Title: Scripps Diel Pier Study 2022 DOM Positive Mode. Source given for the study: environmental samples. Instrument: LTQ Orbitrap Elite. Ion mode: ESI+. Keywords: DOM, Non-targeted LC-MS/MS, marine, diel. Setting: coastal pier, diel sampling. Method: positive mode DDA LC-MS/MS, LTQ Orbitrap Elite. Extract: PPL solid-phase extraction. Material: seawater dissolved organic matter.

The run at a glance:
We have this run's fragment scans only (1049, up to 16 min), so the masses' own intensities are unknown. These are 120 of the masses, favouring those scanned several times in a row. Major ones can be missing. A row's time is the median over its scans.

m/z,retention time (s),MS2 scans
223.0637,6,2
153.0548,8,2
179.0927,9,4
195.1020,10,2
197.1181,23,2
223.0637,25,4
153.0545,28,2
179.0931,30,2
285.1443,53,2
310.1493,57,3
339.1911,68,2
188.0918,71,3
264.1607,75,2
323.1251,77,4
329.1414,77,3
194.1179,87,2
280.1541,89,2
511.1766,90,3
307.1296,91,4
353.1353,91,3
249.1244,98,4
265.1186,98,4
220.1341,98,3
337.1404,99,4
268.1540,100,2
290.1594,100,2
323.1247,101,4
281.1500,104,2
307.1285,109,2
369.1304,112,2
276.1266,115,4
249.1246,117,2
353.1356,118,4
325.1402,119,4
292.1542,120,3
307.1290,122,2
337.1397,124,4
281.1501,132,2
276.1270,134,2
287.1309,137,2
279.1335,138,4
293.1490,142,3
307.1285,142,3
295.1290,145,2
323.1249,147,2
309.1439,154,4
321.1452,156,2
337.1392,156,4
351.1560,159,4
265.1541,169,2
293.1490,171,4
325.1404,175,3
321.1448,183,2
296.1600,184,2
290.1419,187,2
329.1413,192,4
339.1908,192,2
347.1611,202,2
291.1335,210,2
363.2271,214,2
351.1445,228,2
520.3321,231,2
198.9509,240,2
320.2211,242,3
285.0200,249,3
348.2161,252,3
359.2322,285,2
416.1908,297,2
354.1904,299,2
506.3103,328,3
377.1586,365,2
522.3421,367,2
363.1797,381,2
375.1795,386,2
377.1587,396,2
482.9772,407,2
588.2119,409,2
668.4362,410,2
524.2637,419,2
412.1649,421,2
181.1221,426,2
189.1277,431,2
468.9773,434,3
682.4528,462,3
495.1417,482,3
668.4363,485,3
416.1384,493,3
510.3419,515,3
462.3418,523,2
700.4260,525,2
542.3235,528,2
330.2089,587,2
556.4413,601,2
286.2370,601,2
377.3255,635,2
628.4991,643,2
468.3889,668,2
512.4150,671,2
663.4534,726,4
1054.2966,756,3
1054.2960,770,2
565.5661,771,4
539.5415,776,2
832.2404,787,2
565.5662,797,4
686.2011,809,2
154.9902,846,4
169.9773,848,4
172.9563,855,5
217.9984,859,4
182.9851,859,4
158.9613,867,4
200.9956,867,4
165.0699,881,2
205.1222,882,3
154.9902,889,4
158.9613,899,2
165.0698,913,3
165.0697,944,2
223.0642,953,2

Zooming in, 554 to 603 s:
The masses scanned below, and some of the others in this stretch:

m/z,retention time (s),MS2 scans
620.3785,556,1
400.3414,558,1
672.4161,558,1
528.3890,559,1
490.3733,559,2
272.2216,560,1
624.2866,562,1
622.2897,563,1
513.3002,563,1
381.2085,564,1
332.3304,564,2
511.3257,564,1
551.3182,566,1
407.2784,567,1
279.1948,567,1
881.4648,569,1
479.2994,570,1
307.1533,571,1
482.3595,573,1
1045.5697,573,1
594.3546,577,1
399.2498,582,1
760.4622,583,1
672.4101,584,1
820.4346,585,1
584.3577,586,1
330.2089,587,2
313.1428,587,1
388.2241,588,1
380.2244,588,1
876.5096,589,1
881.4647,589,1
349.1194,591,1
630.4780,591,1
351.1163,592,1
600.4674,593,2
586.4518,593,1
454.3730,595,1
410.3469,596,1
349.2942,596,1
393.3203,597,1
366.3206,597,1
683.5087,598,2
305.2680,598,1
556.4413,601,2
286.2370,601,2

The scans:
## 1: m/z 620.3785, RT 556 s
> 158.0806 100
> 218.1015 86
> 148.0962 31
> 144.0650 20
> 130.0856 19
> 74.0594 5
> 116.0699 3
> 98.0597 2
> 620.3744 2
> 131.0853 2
Ranked ion formulas (unconfirmed): C34H54NO9+, score 0.84. Assuming C34H54NO9+: fragment formulas: 218.1015 C9H16NO5+, 158.0806 C7H12NO3+.

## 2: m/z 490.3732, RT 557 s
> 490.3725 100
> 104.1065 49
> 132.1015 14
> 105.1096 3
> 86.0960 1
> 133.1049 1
Likely LDGCC 16:0, CCCCCCCCCCCCCCCC(=O)OCC(O)COC(OCC[N+](C)(C)C)C(=O)[O-] or a close isomer (C26H51NO7, [M+H]+). Estimated probability 0.84.
Peak formulas, by exact mass:
  104.1065: C5H14NO+
  132.1015: C6H14NO2+
  490.3725: precursor

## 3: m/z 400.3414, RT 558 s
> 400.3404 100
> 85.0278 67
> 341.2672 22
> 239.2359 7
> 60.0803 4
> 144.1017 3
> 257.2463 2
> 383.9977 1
Composition C23H46NO4+; not identified further. Estimated probability 1.00. Likely class: Fatty Acyls.
Peak formulas, by exact mass:
  60.0803: C3H10N+
  85.0278: C4H5O2+
  144.1017: C7H14NO2+
  239.2359: C16H31O+
  341.2672: C20H37O4+ (loss of C3H9N)
  400.3404: precursor

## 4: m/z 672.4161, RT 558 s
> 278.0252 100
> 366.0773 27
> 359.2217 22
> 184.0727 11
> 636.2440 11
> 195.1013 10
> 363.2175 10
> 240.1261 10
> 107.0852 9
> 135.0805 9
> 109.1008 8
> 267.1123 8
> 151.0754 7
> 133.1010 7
Small ions: 133.1010 C10H13+, 109.1008 C8H13+, 107.0852 C8H11+.

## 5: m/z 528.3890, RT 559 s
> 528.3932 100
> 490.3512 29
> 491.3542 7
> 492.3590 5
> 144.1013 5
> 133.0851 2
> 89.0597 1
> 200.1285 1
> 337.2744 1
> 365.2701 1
Small ions: 144.1013 C7H14NO2+, 133.0851 C6H13O3+. Ranked ion formulas (unconfirmed): C29H54NO7+, score 0.60.

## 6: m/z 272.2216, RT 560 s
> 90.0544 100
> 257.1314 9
C15H30NO3+; most likely C15H29NO3 as [M+H]+. No structure assigned. Estimated probability 0.92. Likely class: Carboxylic acids and derivatives. This scan alone may not settle the call.
Structure candidates for C15H29NO3 [M+H]+, most likely first:
  N-Dodecanoyl-N-methylglycine, CCCCCCCCCCCC(=O)N(C)CC(=O)O: 31%
  2-(dodecanoylamino)propanoic acid, CCCCCCCCCCCC(=O)NC(C)C(=O)O: 6%
  something else: 63%
Peak formulas, by exact mass:
  90.0544: C3H8NO2+

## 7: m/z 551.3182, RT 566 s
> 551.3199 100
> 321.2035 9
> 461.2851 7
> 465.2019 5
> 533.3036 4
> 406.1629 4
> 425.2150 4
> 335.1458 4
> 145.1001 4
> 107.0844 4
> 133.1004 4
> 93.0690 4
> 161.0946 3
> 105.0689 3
Small ions: 133.1004 C10H13+, 93.0690 C7H9+.

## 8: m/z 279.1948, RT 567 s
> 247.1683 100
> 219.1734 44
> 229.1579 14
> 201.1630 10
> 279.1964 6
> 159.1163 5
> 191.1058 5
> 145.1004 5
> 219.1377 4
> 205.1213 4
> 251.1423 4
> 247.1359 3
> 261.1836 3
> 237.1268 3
Composition C17H27O3+; not identified further. Estimated probability 0.99.
Peak formulas, by exact mass:
  145.1004: C11H13+
  159.1163: C12H15+
  191.1058: C12H15O2+ (loss of C5H12O)
  201.1630: C15H21+ (loss of C2H6O3)
  219.1377: C14H19O2+ (loss of C3H8O)
  219.1734: C15H23O+ (loss of C2H4O2)
  229.1579: C16H21O+
  247.1683: C16H23O2+ (loss of CH4O)
  279.1964: precursor

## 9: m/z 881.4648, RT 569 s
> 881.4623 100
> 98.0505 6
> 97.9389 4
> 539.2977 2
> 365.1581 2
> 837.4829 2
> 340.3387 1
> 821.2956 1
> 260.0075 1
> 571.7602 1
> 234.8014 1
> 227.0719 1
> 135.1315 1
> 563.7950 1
Composition C47H70NaO14+; not identified further. This ion alone may not settle the call.

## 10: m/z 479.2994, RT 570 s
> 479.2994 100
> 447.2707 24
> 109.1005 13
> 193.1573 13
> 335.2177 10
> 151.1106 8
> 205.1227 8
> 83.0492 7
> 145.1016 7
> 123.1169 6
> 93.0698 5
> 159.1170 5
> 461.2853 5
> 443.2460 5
Best ion formula, uncertain: C27H43O7+. Estimated probability 0.61.
Peak formulas, by exact mass:
  83.0492: C5H7O+
  93.0698: C7H9+
  109.1005: C8H13+
  123.1169: C9H15+
  151.1106: C10H15O+
  159.1170: C12H15+
  193.1573: C13H21O+
  479.2994: precursor

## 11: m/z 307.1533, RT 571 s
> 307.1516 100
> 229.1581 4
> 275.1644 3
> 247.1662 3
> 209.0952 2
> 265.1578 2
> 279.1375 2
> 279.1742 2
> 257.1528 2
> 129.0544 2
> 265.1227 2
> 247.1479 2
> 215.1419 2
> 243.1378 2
Composition C17H23O5+; not identified further. This scan alone may not settle the call. Estimated probability 0.96.
Peak formulas, by exact mass:
  129.0544: C6H9O3+
  209.0952: C15H13O+
  215.1419: C15H19O+ (loss of C2H4O4)
  229.1581: C16H21O+ (loss of CH2O4)
  243.1378: C16H19O2+ (loss of CH2O2 + H2O)
  307.1516: precursor

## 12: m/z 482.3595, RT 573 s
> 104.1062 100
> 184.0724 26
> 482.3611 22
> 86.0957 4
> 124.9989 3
Likely the lipid LPC O-16:0 (C24H52NO6P, [M+H]+). Estimated probability 0.84.
Peak formulas, by exact mass:
  86.0957: C5H12N+
  104.1062: C5H14NO+
  184.0724: C5H15NO4P+
  482.3611: precursor

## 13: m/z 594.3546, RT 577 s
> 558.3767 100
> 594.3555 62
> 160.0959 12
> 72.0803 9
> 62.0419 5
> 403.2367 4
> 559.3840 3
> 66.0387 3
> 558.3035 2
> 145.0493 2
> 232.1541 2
Precursor loses HCl to 558.3767. Small ions: 160.0959 C7H14NO3+, 72.0803 C4H10N+.

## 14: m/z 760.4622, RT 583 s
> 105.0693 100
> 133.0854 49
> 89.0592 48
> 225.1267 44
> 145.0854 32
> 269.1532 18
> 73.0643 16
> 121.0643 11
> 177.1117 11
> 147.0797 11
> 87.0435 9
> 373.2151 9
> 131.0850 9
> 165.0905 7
Small ions: 165.0905 C10H13O2+, 145.0854 C7H13O3+, 133.0854 C6H13O3+, 131.0850 C10H11+, 121.0643 C8H9O+, 105.0693 C8H9+, 89.0592 C4H9O2+, 87.0435 C4H7O2+, 73.0643 C4H9O+. Often a marker: 133.0854 (polyethylene glycol unit), 89.0592 (polyethylene glycol unit); isomers are possible.

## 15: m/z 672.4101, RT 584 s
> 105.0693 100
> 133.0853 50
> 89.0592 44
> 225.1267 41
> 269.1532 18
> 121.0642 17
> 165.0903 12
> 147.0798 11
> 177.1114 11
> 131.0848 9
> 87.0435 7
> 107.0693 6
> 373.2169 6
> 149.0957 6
C38H58NO9+; most likely C38H54O9 as [M+NH4]+. No structure assigned. Estimated probability 0.73.
Structure candidates for C38H54O9 [M+NH4]+, most likely first:
  CC(OCCOCCOCCOCCOCCOCCOCCOCCOc1ccc(C(C)c2ccccc2)cc1)c1ccccc1 (in silico): 15%
  something else: 85%
Peak formulas, by exact mass:
  87.0435: C4H7O2+
  105.0693: C8H9+
  107.0693: C4H11O3+
  121.0642: C8H9O+
  131.0848: C10H11+
  147.0798: C10H11O+
  149.0957: C10H13O+
  165.0903: C10H13O2+
  225.1267: C16H17O+
  269.1532: C18H21O2+

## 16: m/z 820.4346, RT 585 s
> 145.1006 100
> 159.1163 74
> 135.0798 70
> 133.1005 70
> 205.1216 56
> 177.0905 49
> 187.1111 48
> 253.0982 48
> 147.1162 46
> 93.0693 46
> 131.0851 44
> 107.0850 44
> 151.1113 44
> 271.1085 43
Small ions: 159.1163 C12H15+, 151.1113 C10H15O+, 147.1162 C11H15+, 145.1006 C11H13+, 135.0798 C9H11O+, 133.1005 C10H13+, 131.0851 C10H11+, 107.0850 C8H11+, 93.0693 C7H9+.

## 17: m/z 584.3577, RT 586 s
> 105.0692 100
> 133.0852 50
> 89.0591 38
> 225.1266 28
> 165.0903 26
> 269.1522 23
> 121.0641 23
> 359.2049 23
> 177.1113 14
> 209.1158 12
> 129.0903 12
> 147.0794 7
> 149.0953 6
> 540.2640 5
Ranked ion formulas (unconfirmed): C34H50NO7+, score 0.79. Assuming C34H50NO7+: fragment formulas: 359.2049 C18H31O7+, 269.1522 C18H21O2+, 225.1266 C16H17O+, 209.1158 C12H17O3+, 165.0903 C10H13O2+, 149.0953 C10H13O+, 147.0794 C10H11O+, 129.0903 C7H13O2+, 121.0641 C8H9O+, 105.0692 C8H9+.

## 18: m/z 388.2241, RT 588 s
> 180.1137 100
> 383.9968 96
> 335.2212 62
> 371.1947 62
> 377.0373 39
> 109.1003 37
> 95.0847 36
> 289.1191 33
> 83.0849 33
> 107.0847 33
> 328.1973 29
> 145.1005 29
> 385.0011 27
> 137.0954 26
Small ions: 145.1005 C11H13+, 137.0954 C9H13O+, 109.1003 C8H13+, 107.0847 C8H11+, 95.0847 C7H11+, 83.0849 C6H11+.

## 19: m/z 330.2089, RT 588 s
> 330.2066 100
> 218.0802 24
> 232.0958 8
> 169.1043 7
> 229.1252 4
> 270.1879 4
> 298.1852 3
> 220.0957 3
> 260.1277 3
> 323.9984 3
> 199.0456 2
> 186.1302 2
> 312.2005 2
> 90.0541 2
Composition C17H32NO3S+; not identified further. This scan alone may not settle the call.

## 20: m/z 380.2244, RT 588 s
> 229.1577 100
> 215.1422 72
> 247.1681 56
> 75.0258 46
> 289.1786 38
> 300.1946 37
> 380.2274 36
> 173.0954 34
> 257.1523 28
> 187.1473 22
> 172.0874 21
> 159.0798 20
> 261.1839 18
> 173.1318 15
Best ion formula, uncertain: C21H34NO3S+. Estimated probability 0.61.
Peak formulas, by exact mass:
  75.0258: C3H7S+
  159.0798: C11H11O+
  172.0874: C12H12O+•
  173.0954: C12H13O+
  173.1318: C13H17+
  187.1473: C14H19+
  215.1422: C15H19O+
  229.1577: C16H21O+
  247.1681: C16H23O2+
  257.1523: C17H21O2+
  261.1839: C17H25O2+
  289.1786: C18H25O3+ (loss of C3H9NS)
  300.1946: C19H26NO2+
  380.2274: precursor

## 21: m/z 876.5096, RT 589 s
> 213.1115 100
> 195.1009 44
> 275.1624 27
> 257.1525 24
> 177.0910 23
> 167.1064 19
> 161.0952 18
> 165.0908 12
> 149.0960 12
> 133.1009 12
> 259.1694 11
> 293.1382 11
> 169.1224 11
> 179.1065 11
[M+NH4]+ of C47H70O14. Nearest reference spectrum pectenotoxin 2, CC1=CC(C)CC2(C)CCC(O2)C23CCC(C)(CC(O2)C2OC(C)(CC2=O)C(O)C2CCC4(CCCC(O4)C(C)C(=O)OC4CC(C5(O)OCCC(C)C5O)OC4C=C1)O2)O3; the fit is partial, so an isomer is as likely. (Macrolides and analogues).
Peak formulas, by exact mass:
  133.1009: C10H13+
  149.0960: C10H13O+
  161.0952: C11H13O+
  165.0908: C10H13O2+
  167.1064: C10H15O2+
  169.1224: C10H17O2+
  177.0910: C11H13O2+
  179.1065: C11H15O2+
  195.1009: C11H15O3+
  213.1115: C11H17O4+
  257.1525: C17H21O2+
  275.1624: C17H23O3+

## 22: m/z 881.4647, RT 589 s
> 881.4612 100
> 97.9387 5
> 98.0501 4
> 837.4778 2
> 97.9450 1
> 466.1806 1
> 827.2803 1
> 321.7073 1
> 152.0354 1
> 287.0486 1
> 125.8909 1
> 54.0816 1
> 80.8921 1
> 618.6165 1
Elutes with scan 21, and the two masses fit one molecule, C47H70O14, as [M+NH4]+ there and [M+Na]+ here. The ion is then C47H70NaO14+.

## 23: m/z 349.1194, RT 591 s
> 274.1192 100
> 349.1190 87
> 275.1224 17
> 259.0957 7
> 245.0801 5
Ranked ion formulas (unconfirmed): C18H22O5P+, score 0.26.

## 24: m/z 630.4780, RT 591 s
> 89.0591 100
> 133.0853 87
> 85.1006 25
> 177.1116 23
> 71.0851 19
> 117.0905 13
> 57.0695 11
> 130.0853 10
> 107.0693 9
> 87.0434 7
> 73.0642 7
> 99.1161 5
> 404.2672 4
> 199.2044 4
[M+NH4]+ of C31H64O11; a weak lead is CCCCCCCCCCCOCCOCCOCCOCCOCCOCCOCCOCCOCCOCCO or something close to it. Estimated probability 0.59. Likely class: Organooxygen compounds.
Peak formulas, by exact mass:
  57.0695: C4H9+
  71.0851: C5H11+
  73.0642: C4H9O+
  85.1006: C6H13+
  87.0434: C4H7O2+
  89.0591: C4H9O2+
  99.1161: C7H15+
  107.0693: C4H11O3+
  117.0905: C6H13O2+
  133.0853: C6H13O3+
  177.1116: C8H17O4+
  199.2044: C13H27O+

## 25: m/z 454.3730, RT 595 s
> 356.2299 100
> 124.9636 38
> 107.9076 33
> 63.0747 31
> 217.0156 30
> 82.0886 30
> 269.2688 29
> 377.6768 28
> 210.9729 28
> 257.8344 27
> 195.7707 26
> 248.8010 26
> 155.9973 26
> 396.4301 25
Best ion formula, uncertain: C23H52NO7+. This scan alone may not settle the call.

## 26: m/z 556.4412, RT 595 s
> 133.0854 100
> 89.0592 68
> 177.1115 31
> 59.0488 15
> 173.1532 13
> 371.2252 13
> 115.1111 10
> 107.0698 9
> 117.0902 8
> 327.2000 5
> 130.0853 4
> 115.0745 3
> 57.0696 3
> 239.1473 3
Likely Octaethylene glycol monododecyl ether, CCCCCCCCCCCCOCCOCCOCCOCCOCCOCCOCCOCCO or a close isomer (C28H58O9, [M+NH4]+). Estimated probability 0.71. Likely class: Organooxygen compounds.
Peak formulas, by exact mass:
  59.0488: C3H7O+
  89.0592: C4H9O2+
  107.0698: C4H11O3+
  115.1111: C7H15O+
  117.0902: C6H13O2+
  133.0854: C6H13O3+
  173.1532: C10H21O2+
  177.1115: C8H17O4+
  327.2000: C14H31O8+
  371.2252: C16H35O9+

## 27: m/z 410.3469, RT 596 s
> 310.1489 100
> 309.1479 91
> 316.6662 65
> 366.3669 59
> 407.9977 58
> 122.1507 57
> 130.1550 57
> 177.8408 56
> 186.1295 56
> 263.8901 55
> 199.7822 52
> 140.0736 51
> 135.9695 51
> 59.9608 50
Composition C21H48NO6+; not identified further. This scan alone may not settle the call.

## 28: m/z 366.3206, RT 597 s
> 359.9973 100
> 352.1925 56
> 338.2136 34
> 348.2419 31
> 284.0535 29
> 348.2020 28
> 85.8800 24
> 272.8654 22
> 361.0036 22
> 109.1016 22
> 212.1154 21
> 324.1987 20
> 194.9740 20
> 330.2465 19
Composition C19H44NO5+; not identified further. This scan alone may not settle the call.

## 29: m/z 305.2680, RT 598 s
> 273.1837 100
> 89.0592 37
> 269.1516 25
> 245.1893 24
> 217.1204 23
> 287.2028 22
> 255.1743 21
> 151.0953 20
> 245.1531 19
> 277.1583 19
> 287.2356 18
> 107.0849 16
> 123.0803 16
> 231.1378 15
Composition C17H37O4+; not identified further. This scan alone may not settle the call.

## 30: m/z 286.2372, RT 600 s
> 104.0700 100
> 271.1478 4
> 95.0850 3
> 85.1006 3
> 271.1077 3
Best ion formula, uncertain: C16H32NO3+. This scan alone may not settle the call. Estimated probability 0.79.
Peak formulas, by exact mass:
  104.0700: C4H10NO2+

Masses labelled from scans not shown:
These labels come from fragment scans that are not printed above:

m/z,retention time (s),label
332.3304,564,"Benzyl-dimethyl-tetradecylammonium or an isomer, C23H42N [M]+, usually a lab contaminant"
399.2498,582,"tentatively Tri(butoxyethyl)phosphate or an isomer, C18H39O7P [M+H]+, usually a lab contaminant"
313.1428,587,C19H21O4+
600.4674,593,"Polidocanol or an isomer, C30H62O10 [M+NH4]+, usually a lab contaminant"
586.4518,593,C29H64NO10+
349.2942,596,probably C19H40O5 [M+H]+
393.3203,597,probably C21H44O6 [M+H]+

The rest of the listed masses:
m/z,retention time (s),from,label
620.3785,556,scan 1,unassigned
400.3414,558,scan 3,C23H46NO4+
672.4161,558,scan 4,unassigned
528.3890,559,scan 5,unassigned
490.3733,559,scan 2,"likely LDGCC 16:0 or an isomer, C26H51NO7 [M+H]+"
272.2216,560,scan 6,probably C15H29NO3 [M+H]+
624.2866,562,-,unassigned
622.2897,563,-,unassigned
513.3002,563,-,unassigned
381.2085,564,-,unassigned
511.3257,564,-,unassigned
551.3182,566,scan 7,unassigned
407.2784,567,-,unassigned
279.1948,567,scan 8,C17H27O3+
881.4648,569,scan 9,probably C47H70NaO14+
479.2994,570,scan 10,tentatively C27H43O7+
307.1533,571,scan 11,probably C17H23O5+
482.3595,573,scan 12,"likely LPC O-16:0, C24H52NO6P [M+H]+"
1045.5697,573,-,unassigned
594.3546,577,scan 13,unassigned
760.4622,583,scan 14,unassigned
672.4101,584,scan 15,probably C38H54O9 [M+NH4]+
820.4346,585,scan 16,unassigned
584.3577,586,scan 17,unassigned
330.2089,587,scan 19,probably C17H32NO3S+
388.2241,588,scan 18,unassigned
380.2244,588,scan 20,tentatively C21H34NO3S+
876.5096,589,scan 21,"tentatively pectenotoxin 2 or an isomer, C47H70O14 [M+NH4]+"
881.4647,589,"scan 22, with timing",probably [M+Na]+ of the molecule that gives 876.5096 (tentatively pectenotoxin 2 or an isomer)
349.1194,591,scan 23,unassigned
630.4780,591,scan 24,"tentatively CCCCCCCCCCCOCCOCCOCCOCCOCCOCCOCCOCCOCCOCCO or an isomer, C31H64O11 [M+NH4]+, usually a lab contaminant"
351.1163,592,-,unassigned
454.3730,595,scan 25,tentatively C23H52NO7+
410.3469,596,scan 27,probably C21H48NO6+
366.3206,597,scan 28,probably C19H44NO5+
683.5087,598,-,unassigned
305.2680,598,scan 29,probably C17H37O4+
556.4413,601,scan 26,"likely Octaethylene glycol monododecyl ether or an isomer, C28H58O9 [M+NH4]+, usually a lab contaminant"
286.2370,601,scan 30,tentatively C16H32NO3+

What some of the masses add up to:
- At 589 s, 2 masses probably come from one molecule, tentatively pectenotoxin 2 or an isomer (C47H70O14): 876.5096 [M+NH4]+ and 881.4647 [M+Na]+.